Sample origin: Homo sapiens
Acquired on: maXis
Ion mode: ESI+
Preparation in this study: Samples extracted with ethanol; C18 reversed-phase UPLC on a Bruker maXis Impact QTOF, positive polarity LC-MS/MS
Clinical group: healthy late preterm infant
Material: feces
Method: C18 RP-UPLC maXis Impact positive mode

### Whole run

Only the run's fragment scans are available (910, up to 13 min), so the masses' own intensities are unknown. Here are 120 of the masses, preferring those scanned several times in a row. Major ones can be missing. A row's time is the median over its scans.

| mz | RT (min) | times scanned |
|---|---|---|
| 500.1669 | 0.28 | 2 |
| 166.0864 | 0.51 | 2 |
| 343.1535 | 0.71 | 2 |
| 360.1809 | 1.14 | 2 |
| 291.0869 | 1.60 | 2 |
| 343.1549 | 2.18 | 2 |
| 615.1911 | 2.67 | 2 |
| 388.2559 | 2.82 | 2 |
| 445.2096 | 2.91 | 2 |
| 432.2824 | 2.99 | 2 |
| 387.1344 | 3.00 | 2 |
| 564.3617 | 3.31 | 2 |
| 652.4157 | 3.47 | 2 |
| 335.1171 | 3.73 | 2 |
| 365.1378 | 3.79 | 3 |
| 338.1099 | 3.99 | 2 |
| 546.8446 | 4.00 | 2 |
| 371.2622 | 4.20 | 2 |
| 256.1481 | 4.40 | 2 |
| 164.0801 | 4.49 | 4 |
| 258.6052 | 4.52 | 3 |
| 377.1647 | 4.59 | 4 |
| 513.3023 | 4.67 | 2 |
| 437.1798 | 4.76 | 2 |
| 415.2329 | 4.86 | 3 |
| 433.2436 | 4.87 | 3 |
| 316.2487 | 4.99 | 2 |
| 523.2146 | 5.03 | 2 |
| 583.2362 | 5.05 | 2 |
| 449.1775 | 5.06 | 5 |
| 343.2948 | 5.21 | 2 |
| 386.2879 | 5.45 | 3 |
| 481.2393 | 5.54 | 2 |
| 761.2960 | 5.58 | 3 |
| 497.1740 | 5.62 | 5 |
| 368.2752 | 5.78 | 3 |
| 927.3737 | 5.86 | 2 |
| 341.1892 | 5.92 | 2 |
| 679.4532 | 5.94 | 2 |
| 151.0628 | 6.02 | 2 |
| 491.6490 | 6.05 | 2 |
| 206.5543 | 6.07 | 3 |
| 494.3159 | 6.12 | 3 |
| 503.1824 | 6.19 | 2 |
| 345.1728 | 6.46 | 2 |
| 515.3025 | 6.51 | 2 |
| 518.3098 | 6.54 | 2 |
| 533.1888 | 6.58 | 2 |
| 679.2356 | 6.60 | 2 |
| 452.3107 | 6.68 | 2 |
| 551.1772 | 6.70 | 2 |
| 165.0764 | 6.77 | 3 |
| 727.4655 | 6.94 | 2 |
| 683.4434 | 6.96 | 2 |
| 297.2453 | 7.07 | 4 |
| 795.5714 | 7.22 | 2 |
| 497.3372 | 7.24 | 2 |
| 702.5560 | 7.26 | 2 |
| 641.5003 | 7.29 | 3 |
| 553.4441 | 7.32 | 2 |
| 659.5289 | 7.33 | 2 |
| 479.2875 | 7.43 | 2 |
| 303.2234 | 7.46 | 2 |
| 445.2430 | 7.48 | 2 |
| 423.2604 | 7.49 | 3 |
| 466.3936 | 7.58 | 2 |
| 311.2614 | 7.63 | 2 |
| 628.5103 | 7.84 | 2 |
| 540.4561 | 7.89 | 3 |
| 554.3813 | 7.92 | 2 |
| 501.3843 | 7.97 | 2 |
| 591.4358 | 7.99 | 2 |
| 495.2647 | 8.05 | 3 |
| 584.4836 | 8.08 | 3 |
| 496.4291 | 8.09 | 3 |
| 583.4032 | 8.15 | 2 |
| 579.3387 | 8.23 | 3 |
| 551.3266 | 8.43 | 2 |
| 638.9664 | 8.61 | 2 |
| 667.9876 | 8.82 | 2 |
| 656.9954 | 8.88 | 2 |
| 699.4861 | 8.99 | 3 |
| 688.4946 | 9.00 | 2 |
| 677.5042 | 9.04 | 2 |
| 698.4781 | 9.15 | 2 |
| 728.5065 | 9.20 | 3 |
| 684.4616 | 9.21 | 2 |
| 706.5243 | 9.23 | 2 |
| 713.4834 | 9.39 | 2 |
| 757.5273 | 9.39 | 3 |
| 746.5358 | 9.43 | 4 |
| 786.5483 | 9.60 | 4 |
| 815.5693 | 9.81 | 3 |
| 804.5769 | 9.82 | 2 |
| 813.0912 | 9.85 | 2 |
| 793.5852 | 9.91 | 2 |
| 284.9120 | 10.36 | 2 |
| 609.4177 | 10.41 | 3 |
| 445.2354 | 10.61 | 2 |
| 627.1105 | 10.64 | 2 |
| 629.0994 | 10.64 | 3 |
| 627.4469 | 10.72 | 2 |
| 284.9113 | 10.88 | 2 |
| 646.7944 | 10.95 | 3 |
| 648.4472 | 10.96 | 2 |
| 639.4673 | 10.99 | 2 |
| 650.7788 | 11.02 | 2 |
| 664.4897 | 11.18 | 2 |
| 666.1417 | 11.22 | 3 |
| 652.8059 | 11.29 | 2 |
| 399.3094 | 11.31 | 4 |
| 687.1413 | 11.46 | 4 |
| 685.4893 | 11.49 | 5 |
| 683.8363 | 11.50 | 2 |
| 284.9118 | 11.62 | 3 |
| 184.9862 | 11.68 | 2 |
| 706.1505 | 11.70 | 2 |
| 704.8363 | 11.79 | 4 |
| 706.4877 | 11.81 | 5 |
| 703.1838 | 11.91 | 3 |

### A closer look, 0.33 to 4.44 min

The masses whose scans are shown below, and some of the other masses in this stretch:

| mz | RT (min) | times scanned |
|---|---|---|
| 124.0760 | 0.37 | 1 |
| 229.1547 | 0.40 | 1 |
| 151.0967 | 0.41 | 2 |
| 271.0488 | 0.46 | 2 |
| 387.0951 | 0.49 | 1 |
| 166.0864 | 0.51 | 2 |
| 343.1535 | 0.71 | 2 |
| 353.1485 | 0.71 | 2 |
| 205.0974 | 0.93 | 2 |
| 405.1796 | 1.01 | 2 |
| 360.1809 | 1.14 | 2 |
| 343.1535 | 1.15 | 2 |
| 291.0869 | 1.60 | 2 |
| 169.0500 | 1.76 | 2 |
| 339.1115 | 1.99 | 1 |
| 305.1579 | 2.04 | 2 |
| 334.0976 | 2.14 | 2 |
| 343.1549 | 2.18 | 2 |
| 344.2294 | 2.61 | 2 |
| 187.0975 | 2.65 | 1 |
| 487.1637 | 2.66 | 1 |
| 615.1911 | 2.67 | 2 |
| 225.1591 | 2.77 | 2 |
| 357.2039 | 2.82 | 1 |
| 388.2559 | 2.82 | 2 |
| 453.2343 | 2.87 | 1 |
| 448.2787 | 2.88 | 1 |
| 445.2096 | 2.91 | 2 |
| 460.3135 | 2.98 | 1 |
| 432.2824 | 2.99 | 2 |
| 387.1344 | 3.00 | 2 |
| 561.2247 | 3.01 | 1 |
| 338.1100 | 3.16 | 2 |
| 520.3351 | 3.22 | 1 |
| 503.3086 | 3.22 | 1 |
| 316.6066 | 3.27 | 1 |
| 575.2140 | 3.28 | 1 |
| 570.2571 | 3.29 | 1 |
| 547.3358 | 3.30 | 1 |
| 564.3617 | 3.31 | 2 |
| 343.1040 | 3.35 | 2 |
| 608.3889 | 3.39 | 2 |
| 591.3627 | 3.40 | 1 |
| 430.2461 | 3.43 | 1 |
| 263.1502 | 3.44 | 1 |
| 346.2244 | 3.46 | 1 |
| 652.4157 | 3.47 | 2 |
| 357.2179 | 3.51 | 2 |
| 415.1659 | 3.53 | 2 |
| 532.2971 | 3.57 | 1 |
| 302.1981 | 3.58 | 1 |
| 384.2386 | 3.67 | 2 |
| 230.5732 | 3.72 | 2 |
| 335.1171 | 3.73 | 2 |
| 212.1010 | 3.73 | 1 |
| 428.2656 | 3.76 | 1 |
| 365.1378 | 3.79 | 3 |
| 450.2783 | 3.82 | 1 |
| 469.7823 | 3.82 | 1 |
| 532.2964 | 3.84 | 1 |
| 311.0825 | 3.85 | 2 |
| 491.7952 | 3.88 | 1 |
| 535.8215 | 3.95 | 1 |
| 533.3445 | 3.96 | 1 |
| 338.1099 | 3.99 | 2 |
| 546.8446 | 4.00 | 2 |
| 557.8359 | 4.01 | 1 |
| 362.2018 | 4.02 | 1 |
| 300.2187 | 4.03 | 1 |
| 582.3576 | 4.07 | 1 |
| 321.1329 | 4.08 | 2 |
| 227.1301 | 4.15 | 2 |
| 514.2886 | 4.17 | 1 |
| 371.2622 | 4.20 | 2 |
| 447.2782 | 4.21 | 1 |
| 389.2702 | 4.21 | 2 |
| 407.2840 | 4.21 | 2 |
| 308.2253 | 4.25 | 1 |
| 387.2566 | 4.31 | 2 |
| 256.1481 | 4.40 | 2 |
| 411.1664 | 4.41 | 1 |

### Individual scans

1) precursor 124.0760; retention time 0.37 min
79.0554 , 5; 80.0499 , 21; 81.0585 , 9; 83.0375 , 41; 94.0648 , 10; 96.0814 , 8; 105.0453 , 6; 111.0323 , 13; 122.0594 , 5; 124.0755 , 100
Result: C7H10NO+; most likely C7H9NO as [M+H]+. No structure assigned. (p = 0.97).
Peaks: 79.0554 = C6H7+ (CH3NO lost); 80.0499 = C5H6N+ (C2H4O lost); 94.0648 = C6H8N+ (CH2O lost); 96.0814 = C6H10N+ (CO lost); 124.0755 = C7H10NO+ precursor

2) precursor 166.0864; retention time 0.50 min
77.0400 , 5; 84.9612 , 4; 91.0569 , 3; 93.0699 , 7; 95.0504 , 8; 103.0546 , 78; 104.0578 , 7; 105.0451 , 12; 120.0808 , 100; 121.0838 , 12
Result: Phenylalanine, C9H11NO2, [M+H]+, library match (level 2). SMILES NC(Cc1ccccc1)C(=O)O.
Peaks: 93.0699 = C7H9+ from *Cc1ccccc1; 95.0504 = C6H7O+ (C3H5NO lost); 103.0546 = C8H7+ (CH5NO2 lost); 120.0808 = C8H10N+ phenylalanine immonium

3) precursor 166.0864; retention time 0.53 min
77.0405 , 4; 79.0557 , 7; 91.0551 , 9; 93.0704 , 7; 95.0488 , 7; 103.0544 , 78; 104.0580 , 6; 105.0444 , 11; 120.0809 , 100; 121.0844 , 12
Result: Putatively Phenylalanine (C9H11NO2, [M+H]+): NC(Cc1ccccc1)C(=O)O.
Peaks: 79.0557 = C6H7+ from *c1ccccc1; 91.0551 = C7H7+ benzyl/tropylium; 93.0704 = C7H9+ from *Cc1ccccc1; 95.0488 = C6H7O+ (C3H5NO lost); 103.0544 = C8H7+ (CH5NO2 lost); 120.0809 = C8H10N+ phenylalanine immonium

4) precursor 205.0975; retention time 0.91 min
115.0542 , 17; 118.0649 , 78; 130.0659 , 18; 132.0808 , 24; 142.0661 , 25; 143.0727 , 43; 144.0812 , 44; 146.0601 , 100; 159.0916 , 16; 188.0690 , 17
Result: Tryptophan, C11H12N2O2, [M+H]+, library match (level 2). SMILES OC(=O)C(N)Cc1c[nH]c2ccccc12.
Peaks: 115.0542 = C9H7+ (C2H6N2O2 lost); 118.0649 = C8H8N+ from *c1c[nH]c2ccccc12; 130.0659 = C9H8N+ indolylmethyl (quinolinium); 132.0808 = C9H10N+ from *Cc1c[nH]c2ccccc12; 142.0661 = C10H8N+ (CH5NO2 lost); 144.0812 = C10H10N+ (CH3NO2 lost); 146.0601 = C9H8NO+ (C2H5NO lost); 159.0916 = C10H11N2+ tryptophan immonium

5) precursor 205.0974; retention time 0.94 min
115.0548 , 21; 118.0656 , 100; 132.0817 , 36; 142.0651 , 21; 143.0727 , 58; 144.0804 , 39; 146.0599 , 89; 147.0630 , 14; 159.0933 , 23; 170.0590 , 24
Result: Tryptophan, C11H12N2O2, [M+H]+, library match (level 2). SMILES NC(Cc1c[nH]c2ccccc12)C(=O)O.
Peaks: 115.0548 = C9H7+ (C2H6N2O2 lost); 118.0656 = C8H8N+ from *c1c[nH]c2ccccc12; 132.0817 = C9H10N+ from *Cc1c[nH]c2ccccc12; 142.0651 = C10H8N+ (CH5NO2 lost); 144.0804 = C10H10N+ (CH3NO2 lost); 146.0599 = C9H8NO+ (C2H5NO lost); 159.0933 = C10H11N2+ tryptophan immonium

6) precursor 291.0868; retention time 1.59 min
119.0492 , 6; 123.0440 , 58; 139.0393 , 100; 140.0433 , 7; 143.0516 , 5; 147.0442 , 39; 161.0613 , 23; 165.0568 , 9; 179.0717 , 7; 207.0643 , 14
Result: Putatively epicatechin (C15H14O6, [M+H]+): Oc1cc(O)c2c(c1)OC(c1ccc(O)c(O)c1)C(O)C2 The spectrum does not separate it from 3`,4,4`,5,7-Pentahydroxyflavan (Oc1cc(O)c2c(c1)OC(c1ccc(O)c(O)c1)CC2O).
Peaks: 119.0492 = C8H7O+; 123.0440 = C7H7O2+; 139.0393 = C7H7O3+; 147.0442 = C9H7O2+; 161.0613 = C10H9O2+; 165.0568 = C9H9O3+; 179.0717 = C10H11O3+; 207.0643 = C11H11O4+ (C4H4O2 lost)

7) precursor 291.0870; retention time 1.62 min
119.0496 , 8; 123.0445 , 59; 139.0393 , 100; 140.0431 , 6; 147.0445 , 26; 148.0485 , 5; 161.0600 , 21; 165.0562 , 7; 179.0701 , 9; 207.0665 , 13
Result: epicatechin, C15H14O6, [M+H]+, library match (level 2). SMILES c1(C2Oc3cc(O)cc(O)c3CC2O)ccc(O)c(O)c1 Could also be 3`,4,4`,5,7-Pentahydroxyflavan (Oc1cc(O)c2c(c1)OC(c1ccc(O)c(O)c1)CC2O).
Peaks: 119.0496 = C8H7O+; 123.0445 = C7H7O2+; 139.0393 = C7H7O3+; 147.0445 = C9H7O2+; 161.0600 = C10H9O2+; 165.0562 = C9H9O3+; 179.0701 = C10H11O3+; 207.0665 = C11H11O4+ (C4H4O2 lost)

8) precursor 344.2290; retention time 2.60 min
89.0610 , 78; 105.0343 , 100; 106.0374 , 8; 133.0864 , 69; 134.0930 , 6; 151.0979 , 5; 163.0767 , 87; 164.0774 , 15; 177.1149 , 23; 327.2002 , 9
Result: Ion formula C14H34NO8+; adduct and structure open. (p = 0.99). Class: Organooxygen compounds.
Peaks: 89.0610 = C4H9O2+; 105.0343 = C7H5O+; 133.0864 = C6H13O3+; 151.0979 = C6H15O4+; 163.0767 = C10H11O2+; 327.2002 = C14H31O8+ (NH3 lost)

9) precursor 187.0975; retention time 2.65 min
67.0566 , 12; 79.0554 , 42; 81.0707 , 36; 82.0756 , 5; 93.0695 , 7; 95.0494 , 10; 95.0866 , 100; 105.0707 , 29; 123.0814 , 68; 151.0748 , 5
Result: C9H15O4+; most likely C9H14O4 as [M+H]+. No structure assigned. (p = 0.99).
Peaks: 79.0554 = C6H7+; 81.0707 = C6H9+; 93.0695 = C7H9+ (C2H6O4 lost); 95.0494 = C6H7O+ (C3H8O3 lost); 95.0866 = C7H11+ (C2H4O4 lost); 105.0707 = C8H9+; 123.0814 = C8H11O+ (CH2O2 + H2O lost); 151.0748 = C9H11O2+ (2 H2O lost)

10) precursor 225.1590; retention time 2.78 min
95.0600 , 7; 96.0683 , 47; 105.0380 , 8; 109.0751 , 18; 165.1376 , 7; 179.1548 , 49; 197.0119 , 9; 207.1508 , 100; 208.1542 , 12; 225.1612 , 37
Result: C12H21N2O2+; most likely C12H20N2O2 as [M+H]+. No structure assigned. (p = 0.98).
Peaks: 95.0600 = C5H7N2+; 109.0751 = C6H9N2+; 179.1548 = C11H19N2+ (CH2O2 lost); 207.1508 = C12H19N2O+ (H2O lost); 225.1612 = C12H21N2O2+ precursor
Structure candidates for C12H20N2O2 [M+H]+, most likely first: 8-(1-methylimidazol-2-yl)octanoic acid, Cn1ccnc1CCCCCCCC(=O)O 0.50; none of these 0.50

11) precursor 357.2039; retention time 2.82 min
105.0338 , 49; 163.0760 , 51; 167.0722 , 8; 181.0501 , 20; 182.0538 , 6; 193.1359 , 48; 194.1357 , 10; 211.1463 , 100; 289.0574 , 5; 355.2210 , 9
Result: Mass differences fit C6H10O4 to 211.1463. Formula candidates: C17H29N2O6+ 0.44.

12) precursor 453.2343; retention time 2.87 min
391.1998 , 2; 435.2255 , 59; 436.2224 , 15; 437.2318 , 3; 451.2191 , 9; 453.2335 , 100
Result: C19H34N4NaO7+; most likely C19H34N4O7 as [M+Na]+. No structure assigned. This ion alone may not settle the call. (p = 0.91).
Peaks: 435.2255 = C19H32N4NaO6+ (H2O lost); 453.2335 = C19H34N4NaO7+ precursor

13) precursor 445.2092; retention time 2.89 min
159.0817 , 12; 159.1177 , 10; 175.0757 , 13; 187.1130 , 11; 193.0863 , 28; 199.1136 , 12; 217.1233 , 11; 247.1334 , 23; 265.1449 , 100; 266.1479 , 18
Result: [M+H]+ of C21H32O10; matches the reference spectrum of CC(C=CC1(O)C2(C)COC1(C)CC(OC1OC(CO)C(O)C(O)C1O)C2)=CC(=O)O. A positional isomer or stereoisomer could give the same spectrum.
Peaks: 159.0817 = C11H11O+; 159.1177 = C12H15+; 175.0757 = C11H11O2+; 187.1130 = C13H15O+; 193.0863 = C11H13O3+; 199.1136 = C14H15O+; 217.1233 = C14H17O2+; 247.1334 = C15H19O3+; 265.1449 = C15H21O4+

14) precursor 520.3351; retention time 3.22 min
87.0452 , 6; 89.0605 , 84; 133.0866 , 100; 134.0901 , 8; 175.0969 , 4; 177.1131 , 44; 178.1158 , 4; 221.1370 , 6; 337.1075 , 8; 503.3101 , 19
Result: undecaethylene glycol, C22H46O12, [M+NH4]+, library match (level 2). SMILES OCCOCCOCCOCCOCCOCCOCCOCCOCCOCCOCCO.
Peaks: 87.0452 = C4H7O2+; 89.0605 = C4H9O2+ from *CCOCCO; 133.0866 = C6H13O3+ from *CCOCCOCCO; 175.0969 = C8H15O4+; 177.1131 = C8H17O4+ from *CCOCCOCCOCCO; 503.3101 = C22H47O12+ (NH3 lost)

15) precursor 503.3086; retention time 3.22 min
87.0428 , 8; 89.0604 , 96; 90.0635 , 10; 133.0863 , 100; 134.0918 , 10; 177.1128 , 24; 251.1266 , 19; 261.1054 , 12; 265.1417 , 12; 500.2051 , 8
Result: Appears at about the same time as scan 14, and together they fit one molecule, C22H46O12, as [M+NH4]+ there and [M+H]+ here. Putatively undecaethylene glycol (C22H46O12, [M+H]+): OCCOCCOCCOCCOCCOCCOCCOCCOCCOCCOCCO.
Peaks: 89.0604 = C4H9O2+ from *CCOCCO; 133.0863 = C6H13O3+ from *CCOCCOCCO; 177.1128 = C8H17O4+ from *CCOCCOCCOCCO

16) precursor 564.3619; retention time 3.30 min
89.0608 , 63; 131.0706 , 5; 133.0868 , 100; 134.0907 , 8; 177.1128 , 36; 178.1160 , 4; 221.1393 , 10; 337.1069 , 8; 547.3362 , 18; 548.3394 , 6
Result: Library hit: dodecaethylene glycol; C24H50O13; [M+NH4]+; OCCOCCOCCOCCOCCOCCOCCOCCOCCOCCOCCOCCO.
Peaks: 89.0608 = C4H9O2+ from *CCOCCO; 131.0706 = C6H11O3+; 133.0868 = C6H13O3+ from *CCOCCOCCO; 177.1128 = C8H17O4+ from *CCOCCOCCOCCO; 221.1393 = C10H21O5+ from *CCOCCOCCOCCOCCO; 547.3362 = C24H51O13+ (NH3 lost)

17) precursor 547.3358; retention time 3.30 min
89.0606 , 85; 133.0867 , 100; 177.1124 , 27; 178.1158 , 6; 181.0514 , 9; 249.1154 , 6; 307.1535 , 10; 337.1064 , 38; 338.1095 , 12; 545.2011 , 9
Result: Comes out with scan 16, and together they fit one molecule, C24H50O13, as [M+NH4]+ there and [M+H]+ here. That would make the ion C24H51O13+.
Peaks: 89.0606 = C4H9O2+; 133.0867 = C6H13O3+; 177.1124 = C8H17O4+; 181.0514 = C9H9O4+; 249.1154 = C14H17O4+

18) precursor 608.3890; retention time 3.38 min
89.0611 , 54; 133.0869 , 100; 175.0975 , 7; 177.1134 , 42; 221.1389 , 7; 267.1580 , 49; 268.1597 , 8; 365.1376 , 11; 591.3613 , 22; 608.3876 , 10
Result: Level 3: C26H54O14 | [M+NH4]+ | HO-PEG13-OH or isomer | OCCOCCOCCOCCOCCOCCOCCOCCOCCOCCOCCOCCOCCO.
Peaks: 89.0611 = C4H9O2+; 133.0869 = C6H13O3+; 177.1134 = C8H17O4+; 221.1389 = C10H21O5+; 608.3876 = C26H58NO14+ precursor

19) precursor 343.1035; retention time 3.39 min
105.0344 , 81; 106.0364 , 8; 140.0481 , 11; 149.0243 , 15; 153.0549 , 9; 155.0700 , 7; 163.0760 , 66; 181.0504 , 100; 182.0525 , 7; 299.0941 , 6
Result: Ion formula C15H19O9+; adduct and structure open. (p = 1.00).
Peaks: 105.0344 = C7H5O+; 149.0243 = C8H5O3+; 153.0549 = C8H9O3+; 155.0700 = C8H11O3+; 163.0760 = C10H11O2+; 181.0504 = C9H9O4+

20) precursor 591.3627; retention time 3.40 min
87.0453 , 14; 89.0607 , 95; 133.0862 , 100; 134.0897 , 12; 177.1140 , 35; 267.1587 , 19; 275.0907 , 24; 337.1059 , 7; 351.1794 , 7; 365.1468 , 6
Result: Comes out with scan 18, and together they fit one molecule, C26H54O14, as [M+NH4]+ there and [M+H]+ here. Level 3: C26H54O14 | [M+H]+ | HO-PEG13-OH or isomer | OCCOCCOCCOCCOCCOCCOCCOCCOCCOCCOCCOCCOCCO.
Peaks: 87.0453 = C4H7O2+; 89.0607 = C4H9O2+; 133.0862 = C6H13O3+; 177.1140 = C8H17O4+

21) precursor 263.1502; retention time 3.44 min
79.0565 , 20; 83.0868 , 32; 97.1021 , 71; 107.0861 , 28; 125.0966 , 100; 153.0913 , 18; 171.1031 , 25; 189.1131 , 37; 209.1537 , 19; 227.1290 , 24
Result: Tentative: MG 9:1;O2 (C12H22O6, [M+H]+).
Peaks: 83.0868 = C6H11+; 97.1021 = C7H13+; 107.0861 = C8H11+; 125.0966 = C8H13O+; 153.0913 = C9H13O2+; 171.1031 = C9H15O3+ (C3H8O3 lost); 189.1131 = C9H17O4+ (C3H6O2 lost); 227.1290 = C12H19O4+ (2 H2O lost)

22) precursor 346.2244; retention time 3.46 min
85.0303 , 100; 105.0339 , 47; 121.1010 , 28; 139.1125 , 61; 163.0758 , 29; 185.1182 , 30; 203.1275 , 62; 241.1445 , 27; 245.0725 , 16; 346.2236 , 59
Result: Ion formula C17H32NO6+; adduct and structure open. (p = 1.00).
Peaks: 85.0303 = C4H5O2+; 105.0339 = C7H5O+; 121.1010 = C9H13+; 139.1125 = C9H15O+; 163.0758 = C10H11O2+; 185.1182 = C10H17O3+; 203.1275 = C10H19O4+; 241.1445 = C13H21O4+; 346.2236 = C17H32NO6+ precursor

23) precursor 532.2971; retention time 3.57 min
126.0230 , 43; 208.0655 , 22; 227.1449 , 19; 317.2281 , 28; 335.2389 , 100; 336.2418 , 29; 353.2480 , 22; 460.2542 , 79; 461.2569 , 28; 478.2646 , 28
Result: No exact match. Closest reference: a known compound, CC(CCC(=O)NCCS(=O)(=O)O)C1CCC2C3C(O)CC4CC(=O)CCC4(C)C3CC(O)C12C ([M+H]+ 514.2833), shifted by +18.0106 (+H2O). Ion formula C26H46NO8S+. Probably water added: a hydrated form, or a less dehydrated ion of the same compound; the site is not known. The link is tentative.
Peaks: 126.0230 = C2H8NO3S+; 208.0655 = C7H14NO4S+; 227.1449 = C16H19O+; 317.2281 = C24H29+; 353.2480 = C24H33O2+; 460.2542 = C26H38NO4S+; 478.2646 = C26H40NO5S+ (3 H2O lost)

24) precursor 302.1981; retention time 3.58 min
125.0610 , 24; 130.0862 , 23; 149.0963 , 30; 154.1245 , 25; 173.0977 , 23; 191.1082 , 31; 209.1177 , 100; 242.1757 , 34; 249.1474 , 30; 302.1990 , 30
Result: Ion formula C15H28NO5+; adduct and structure open. (p = 0.93).
Peaks: 125.0610 = C7H9O2+; 149.0963 = C10H13O+; 154.1245 = C9H16NO+; 173.0977 = C12H13O+; 191.1082 = C12H15O2+; 209.1177 = C12H17O3+; 242.1757 = C13H24NO3+ (C2H4O2 lost); 249.1474 = C15H21O3+ (2 H2O + NH3 lost); 302.1990 = C15H28NO5+ precursor

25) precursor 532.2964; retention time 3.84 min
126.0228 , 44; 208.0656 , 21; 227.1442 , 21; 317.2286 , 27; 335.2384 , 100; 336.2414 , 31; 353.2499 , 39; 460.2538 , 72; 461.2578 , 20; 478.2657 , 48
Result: C26H46NO8S+; most likely C26H45NO8S as [M+H]+. No structure assigned. (p = 0.98). Class: Steroids and steroid derivatives.
Peaks: 126.0228 = C2H8NO3S+; 208.0656 = C7H14NO4S+; 227.1442 = C16H19O+; 335.2384 = C24H31O+; 460.2538 = C26H38NO4S+; 478.2657 = C26H40NO5S+ (3 H2O lost)
Structure candidates for C26H45NO8S [M+H]+, most likely first: CC(CCC(=O)NCCS(=O)(=O)O)C1CCC2(O)C3C(O)CC4CC(O)CC(O)C4(C)C3CCC12C 0.04; CC(CCC(=O)NCCS(=O)(=O)O)C1CCC2C3C(O)C(O)C4CC(O)CCC4(C)C3CC(O)C12C (in silico) 0.03; CC(CCC(=O)NCCS(=O)(=O)O)C1CCC2C3C(O)CC4CC(O)CC(O)C4(C)C3CC(O)C12C (in silico) 0.03; none of these 0.90

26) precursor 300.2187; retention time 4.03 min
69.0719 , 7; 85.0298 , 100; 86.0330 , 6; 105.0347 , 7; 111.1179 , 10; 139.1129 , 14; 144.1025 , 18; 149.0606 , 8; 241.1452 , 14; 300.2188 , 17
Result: Level 3: CAR 9:1 | C16H29NO4 | [M+H]+.
Peaks: 85.0298 = C4H5O2+; 105.0347 = C7H5O+; 111.1179 = C8H15+; 139.1129 = C9H15O+; 144.1025 = C7H14NO2+; 149.0606 = C9H9O2+; 241.1452 = C13H21O4+ (C3H9N lost); 300.2188 = C16H30NO4+ precursor

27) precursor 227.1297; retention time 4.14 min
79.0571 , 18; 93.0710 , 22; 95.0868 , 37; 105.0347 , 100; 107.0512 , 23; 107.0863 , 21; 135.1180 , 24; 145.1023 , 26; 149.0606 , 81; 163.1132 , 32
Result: C12H19O4+; most likely C12H18O4 as [M+H]+. No structure assigned. (p = 0.94).
Peaks: 93.0710 = C7H9+; 95.0868 = C7H11+; 105.0347 = C7H5O+; 107.0863 = C8H11+; 135.1180 = C10H15+ (C2H4O4 lost); 145.1023 = C11H13+; 149.0606 = C9H9O2+; 163.1132 = C11H15O+ (CH2O2 + H2O lost)

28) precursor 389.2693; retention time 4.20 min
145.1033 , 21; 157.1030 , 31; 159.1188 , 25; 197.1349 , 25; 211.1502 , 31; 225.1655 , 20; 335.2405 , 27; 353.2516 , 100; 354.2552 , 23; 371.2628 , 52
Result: Level 2: 3alpha,6beta,7beta,12alpha-Tetrahydroxy-5beta-cholan-24-oic Acid | C24H40O6 | [M+H-2H2O]+ | CC(CCC(=O)O)C1CCC2C3C(O)C(O)C4CC(O)CCC4(C)C3CC(O)C12C The spectrum does not separate it from 1beta-Hydroxycholic acid (CC(CCC(=O)O)C1CCC2C3C(O)CC4CC(O)CC(O)C4(C)C3CC(O)C12C).
Peaks: 145.1033 = C11H13+; 157.1030 = C12H13+; 159.1188 = C12H15+; 197.1349 = C15H17+; 211.1502 = C16H19+; 225.1655 = C17H21+; 335.2405 = C24H31O+ (3 H2O lost); 353.2516 = C24H33O2+ (2 H2O lost)

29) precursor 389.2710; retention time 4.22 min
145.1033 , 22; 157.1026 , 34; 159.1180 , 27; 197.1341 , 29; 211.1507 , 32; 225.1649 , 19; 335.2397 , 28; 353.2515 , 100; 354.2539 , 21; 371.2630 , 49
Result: Putatively 3alpha,6beta,7beta,12alpha-Tetrahydroxy-5beta-cholan-24-oic Acid (C24H40O6, [M+H-2H2O]+): CC(CCC(=O)O)C1CCC2C3C(O)C(O)C4CC(O)CCC4(C)C3CC(O)C12C The isomer 1beta-Hydroxycholic acid (CC(CCC(=O)O)C1CCC2C3C(O)CC4CC(O)CC(O)C4(C)C3CC(O)C12C) fits about as well.
Peaks: 145.1033 = C11H13+; 157.1026 = C12H13+; 159.1180 = C12H15+; 197.1341 = C15H17+; 211.1507 = C16H19+; 225.1649 = C17H21+; 335.2397 = C24H31O+ (3 H2O lost); 353.2515 = C24H33O2+ (2 H2O lost)

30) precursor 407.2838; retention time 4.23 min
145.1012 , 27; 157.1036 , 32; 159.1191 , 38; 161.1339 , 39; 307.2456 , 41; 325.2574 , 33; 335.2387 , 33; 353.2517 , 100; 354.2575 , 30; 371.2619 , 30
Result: Comes out with scan 28, and the two masses fit one molecule, C24H40O6, as [M+H-2H2O]+ there and [M+H-H2O]+ here. Going by this scan only: [M+H]+ of C24H38O5; probably 3-alpha-7-beta-12-keto, CC(CCC(=O)O)C1CCC2C3C(O)CC4CC(O)CCC4(C)C3CC(=O)C12C or a near isomer. (p = 0.76).
Peaks: 145.1012 = C11H13+; 161.1339 = C12H17+; 307.2456 = C23H31+; 335.2387 = C24H31O+; 353.2517 = C24H33O2+ (3 H2O lost); 371.2619 = C24H35O3+ (2 H2O lost)
Structure candidates for C24H38O5 [M+H]+, most likely first: 3-alpha-7-beta-12-keto, CC(CCC(=O)O)C1CCC2C3C(O)CC4CC(O)CCC4(C)C3CC(=O)C12C 0.46; 3alpha,12beta-Dihydroxy-11-oxo-5beta-cholan-24-oic Acid, CC(CCC(=O)O)C1CCC2C3CCC4CC(O)CCC4(C)C3C(=O)C(O)C12C 0.06; CC(CCC(=O)O)C1CC(=O)C2C3CCC4CC(O)CCC4(C)C3CC(O)C12C 0.05; none of these 0.43

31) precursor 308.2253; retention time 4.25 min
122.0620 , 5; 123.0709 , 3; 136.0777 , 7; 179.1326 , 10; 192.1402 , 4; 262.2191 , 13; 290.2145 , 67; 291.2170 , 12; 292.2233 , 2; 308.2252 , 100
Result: C18H30NO3+; most likely C18H29NO3 as [M+H]+. No structure assigned. (p = 0.98).
Peaks: 122.0620 = C7H8NO+; 136.0777 = C8H10NO+; 192.1402 = C12H18NO+; 262.2191 = C17H28NO+ (CH2O2 lost); 290.2145 = C18H28NO2+ (H2O lost); 308.2252 = C18H30NO3+ precursor

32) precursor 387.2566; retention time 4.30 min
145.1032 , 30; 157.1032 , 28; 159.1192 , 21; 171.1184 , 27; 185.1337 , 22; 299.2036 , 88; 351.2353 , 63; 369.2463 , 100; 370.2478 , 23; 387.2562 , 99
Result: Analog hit: 1beta-Hydroxycholic acid | CC(CCC(=O)O)C1CCC2C3C(O)CC4CC(O)CC(O)C4(C)C3CC(O)C12C | [M+H-2H2O]+ | delta -2.0157 | -H2. Ion formula C24H35O4+. Treat the relationship as a lead only.
Peaks: 145.1032 = C11H13+; 157.1032 = C12H13+; 171.1184 = C13H15+; 185.1337 = C14H17+; 299.2036 = C20H27O2+ (C4H8O2 lost); 351.2353 = C24H31O2+ (2 H2O lost); 369.2463 = C24H33O3+ (H2O lost); 387.2562 = C24H35O4+ precursor

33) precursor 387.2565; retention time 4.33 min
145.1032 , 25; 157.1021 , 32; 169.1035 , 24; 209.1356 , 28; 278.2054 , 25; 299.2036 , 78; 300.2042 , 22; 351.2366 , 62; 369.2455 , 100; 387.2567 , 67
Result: Best ion formula, uncertain: C24H35O4+. (p = 0.76).
Peaks: 145.1032 = C11H13+; 157.1021 = C12H13+; 299.2036 = C20H27O2+ (C4H8O2 lost); 351.2366 = C24H31O2+ (2 H2O lost); 369.2455 = C24H33O3+ (H2O lost); 387.2567 = C24H35O4+ precursor

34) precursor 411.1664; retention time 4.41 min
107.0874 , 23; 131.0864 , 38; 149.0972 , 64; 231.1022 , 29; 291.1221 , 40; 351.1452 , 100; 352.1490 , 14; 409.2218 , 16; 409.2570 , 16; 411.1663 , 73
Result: C18H28NaO9+; most likely C18H28O9 as [M+Na]+. No structure assigned. (p = 0.93).
Peaks: 107.0874 = C8H11+; 131.0864 = C10H11+; 149.0972 = C10H13O+; 231.1022 = C12H16NaO3+; 411.1663 = C18H28NaO9+ precursor

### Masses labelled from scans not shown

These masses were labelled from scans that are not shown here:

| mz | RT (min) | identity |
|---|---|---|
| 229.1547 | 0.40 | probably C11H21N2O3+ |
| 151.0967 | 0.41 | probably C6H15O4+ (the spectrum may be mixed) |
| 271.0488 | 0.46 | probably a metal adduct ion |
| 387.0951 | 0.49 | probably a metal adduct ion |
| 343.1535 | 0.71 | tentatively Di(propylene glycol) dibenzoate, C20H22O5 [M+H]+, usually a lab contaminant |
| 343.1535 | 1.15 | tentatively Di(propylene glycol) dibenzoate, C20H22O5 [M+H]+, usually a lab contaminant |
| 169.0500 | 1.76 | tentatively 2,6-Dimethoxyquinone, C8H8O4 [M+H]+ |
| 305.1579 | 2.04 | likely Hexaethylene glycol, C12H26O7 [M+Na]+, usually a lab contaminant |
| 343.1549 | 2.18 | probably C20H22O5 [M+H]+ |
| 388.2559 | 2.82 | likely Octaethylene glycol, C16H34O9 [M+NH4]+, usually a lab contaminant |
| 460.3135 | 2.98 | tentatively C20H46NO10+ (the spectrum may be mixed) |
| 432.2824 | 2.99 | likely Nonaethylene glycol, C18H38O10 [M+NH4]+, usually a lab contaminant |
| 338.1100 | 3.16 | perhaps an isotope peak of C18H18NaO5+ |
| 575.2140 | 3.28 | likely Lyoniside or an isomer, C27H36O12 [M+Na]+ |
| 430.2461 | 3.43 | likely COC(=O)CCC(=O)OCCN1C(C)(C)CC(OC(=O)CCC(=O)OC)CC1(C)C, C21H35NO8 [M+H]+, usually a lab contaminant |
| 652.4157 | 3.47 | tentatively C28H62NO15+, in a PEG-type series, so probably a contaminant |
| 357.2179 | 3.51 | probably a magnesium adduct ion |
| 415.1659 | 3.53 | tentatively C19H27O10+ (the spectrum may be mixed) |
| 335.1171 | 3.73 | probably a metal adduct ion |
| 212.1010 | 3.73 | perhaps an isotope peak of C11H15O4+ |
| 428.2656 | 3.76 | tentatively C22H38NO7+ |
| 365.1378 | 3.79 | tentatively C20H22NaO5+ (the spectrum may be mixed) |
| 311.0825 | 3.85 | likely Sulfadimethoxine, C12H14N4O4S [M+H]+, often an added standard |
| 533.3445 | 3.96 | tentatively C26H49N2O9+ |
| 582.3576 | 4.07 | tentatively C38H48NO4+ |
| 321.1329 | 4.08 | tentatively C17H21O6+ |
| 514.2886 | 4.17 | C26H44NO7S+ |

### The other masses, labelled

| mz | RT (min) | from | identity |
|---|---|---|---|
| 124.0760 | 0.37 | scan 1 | probably C7H9NO [M+H]+ |
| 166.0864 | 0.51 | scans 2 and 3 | putatively Phenylalanine, C9H11NO2 [M+H]+ |
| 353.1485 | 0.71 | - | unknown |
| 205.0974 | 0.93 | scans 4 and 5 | putatively Tryptophan, C11H12N2O2 [M+H]+ |
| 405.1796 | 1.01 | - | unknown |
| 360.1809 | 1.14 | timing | probably [M+NH4]+ of the molecule that gives 343.1535 (tentatively Di(propylene glycol) dibenzoate), usually a lab contaminant |
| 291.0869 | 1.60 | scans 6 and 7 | putatively epicatechin or an isomer, C15H14O6 [M+H]+ |
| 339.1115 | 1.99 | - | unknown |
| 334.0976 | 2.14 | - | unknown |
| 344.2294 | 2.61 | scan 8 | C14H34NO8+ |
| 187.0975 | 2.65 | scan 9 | probably C9H14O4 [M+H]+ |
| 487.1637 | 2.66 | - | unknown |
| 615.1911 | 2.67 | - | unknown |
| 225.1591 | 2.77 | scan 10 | probably C12H20N2O2 [M+H]+ |
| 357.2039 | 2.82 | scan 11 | unknown |
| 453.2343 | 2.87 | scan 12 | probably C19H34N4O7 [M+Na]+ |
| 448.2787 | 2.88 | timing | probably [M+NH4]+ of the molecule that gives 453.2343 (C19H34N4O7) |
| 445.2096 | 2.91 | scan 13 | putatively CC(C=CC1(O)C2(C)COC1(C)CC(OC1OC(CO)C(O)C(O)C1O)C2)=CC(=O)O or an isomer, C21H32O10 [M+H]+ |
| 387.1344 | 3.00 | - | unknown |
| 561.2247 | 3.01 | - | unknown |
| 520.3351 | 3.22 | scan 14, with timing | probably [M+NH4]+ of the molecule that gives 503.3086 (putatively undecaethylene glycol), usually a lab contaminant |
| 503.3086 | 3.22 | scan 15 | putatively undecaethylene glycol, C22H46O12 [M+H]+, usually a lab contaminant |
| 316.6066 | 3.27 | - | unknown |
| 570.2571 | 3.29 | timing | probably [M+NH4]+ of the molecule that gives 575.2140 (likely Lyoniside or an isomer) |
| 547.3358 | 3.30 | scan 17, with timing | probably [M+H]+ of the molecule that gives 564.3617 (putatively dodecaethylene glycol), usually a lab contaminant |
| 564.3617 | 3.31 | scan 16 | putatively dodecaethylene glycol, C24H50O13 [M+NH4]+, usually a lab contaminant |
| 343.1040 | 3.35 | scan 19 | C15H19O9+ |
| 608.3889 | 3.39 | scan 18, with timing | probably [M+NH4]+ of the molecule that gives 591.3627 (tentatively HO-PEG13-OH or an isomer), usually a lab contaminant |
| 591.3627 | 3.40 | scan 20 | tentatively HO-PEG13-OH or an isomer, C26H54O14 [M+H]+, usually a lab contaminant |
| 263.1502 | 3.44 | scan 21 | tentatively MG 9:1;O2 or an isomer, C12H22O6 [M+H]+ |
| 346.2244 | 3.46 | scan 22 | C17H32NO6+ |
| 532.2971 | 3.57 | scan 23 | C26H46NO8S+ |
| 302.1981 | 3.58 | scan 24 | C15H28NO5+ |
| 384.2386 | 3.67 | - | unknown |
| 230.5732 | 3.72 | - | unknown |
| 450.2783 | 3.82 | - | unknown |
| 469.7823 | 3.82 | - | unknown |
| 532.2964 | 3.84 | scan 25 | probably C26H45NO8S [M+H]+ |
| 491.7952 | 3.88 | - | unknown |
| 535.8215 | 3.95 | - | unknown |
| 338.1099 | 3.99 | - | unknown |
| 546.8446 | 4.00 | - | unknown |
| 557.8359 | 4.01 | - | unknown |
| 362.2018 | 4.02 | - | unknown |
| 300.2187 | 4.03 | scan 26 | CAR 9:1, C16H29NO4 [M+H]+ |
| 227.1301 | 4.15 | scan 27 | probably C12H18O4 [M+H]+ |
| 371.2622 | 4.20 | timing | probably [M+H-2H2O]+ of the molecule that gives 407.2840 (likely 3-alpha-7-beta-12-keto or an isomer) |
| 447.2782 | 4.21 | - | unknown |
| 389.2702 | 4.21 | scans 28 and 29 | putatively 3alpha,6beta,7beta,12alpha-Tetrahydroxy-5beta-cholan-24-oic Acid or an isomer, C24H40O6 [M+H-2H2O]+ |
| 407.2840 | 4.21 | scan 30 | likely 3-alpha-7-beta-12-keto or an isomer, C24H38O5 [M+H]+ |
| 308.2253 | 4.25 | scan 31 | probably C18H29NO3 [M+H]+ |
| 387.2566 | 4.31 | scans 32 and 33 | C24H35O4+ |
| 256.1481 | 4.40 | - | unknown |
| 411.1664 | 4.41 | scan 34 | probably C18H28O9 [M+Na]+ |

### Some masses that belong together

- At 1.15 min, 2 masses probably come from one molecule, tentatively Di(propylene glycol) dibenzoate (C20H22O5), usually a lab contaminant: 343.1535 [M+H]+ and 360.1809 [M+NH4]+.
- At 2.87 min, 2 masses probably come from one molecule, C19H34N4O7: 453.2343 [M+Na]+ and 448.2787 [M+NH4]+.
- At 3.22 min, 2 masses probably come from one molecule, putatively undecaethylene glycol (C22H46O12), usually a lab contaminant: 503.3086 [M+H]+ and 520.3351 [M+NH4]+.
- At 3.28 min, 2 masses probably come from one molecule, likely Lyoniside or an isomer (C27H36O12): 575.2140 [M+Na]+ and 570.2571 [M+NH4]+.
- At 3.31 min, 2 masses probably come from one molecule, putatively dodecaethylene glycol (C24H50O13), usually a lab contaminant: 564.3617 [M+NH4]+ and 547.3358 [M+H]+.
- At 3.40 min, 2 masses probably come from one molecule, tentatively HO-PEG13-OH or an isomer (C26H54O14), usually a lab contaminant: 591.3627 [M+H]+ and 608.3889 [M+NH4]+.
- At 4.21 min, 2 masses probably come from one molecule, likely 3-alpha-7-beta-12-keto or an isomer (C24H38O5): 407.2840 [M+H]+ and 371.2622 [M+H-2H2O]+.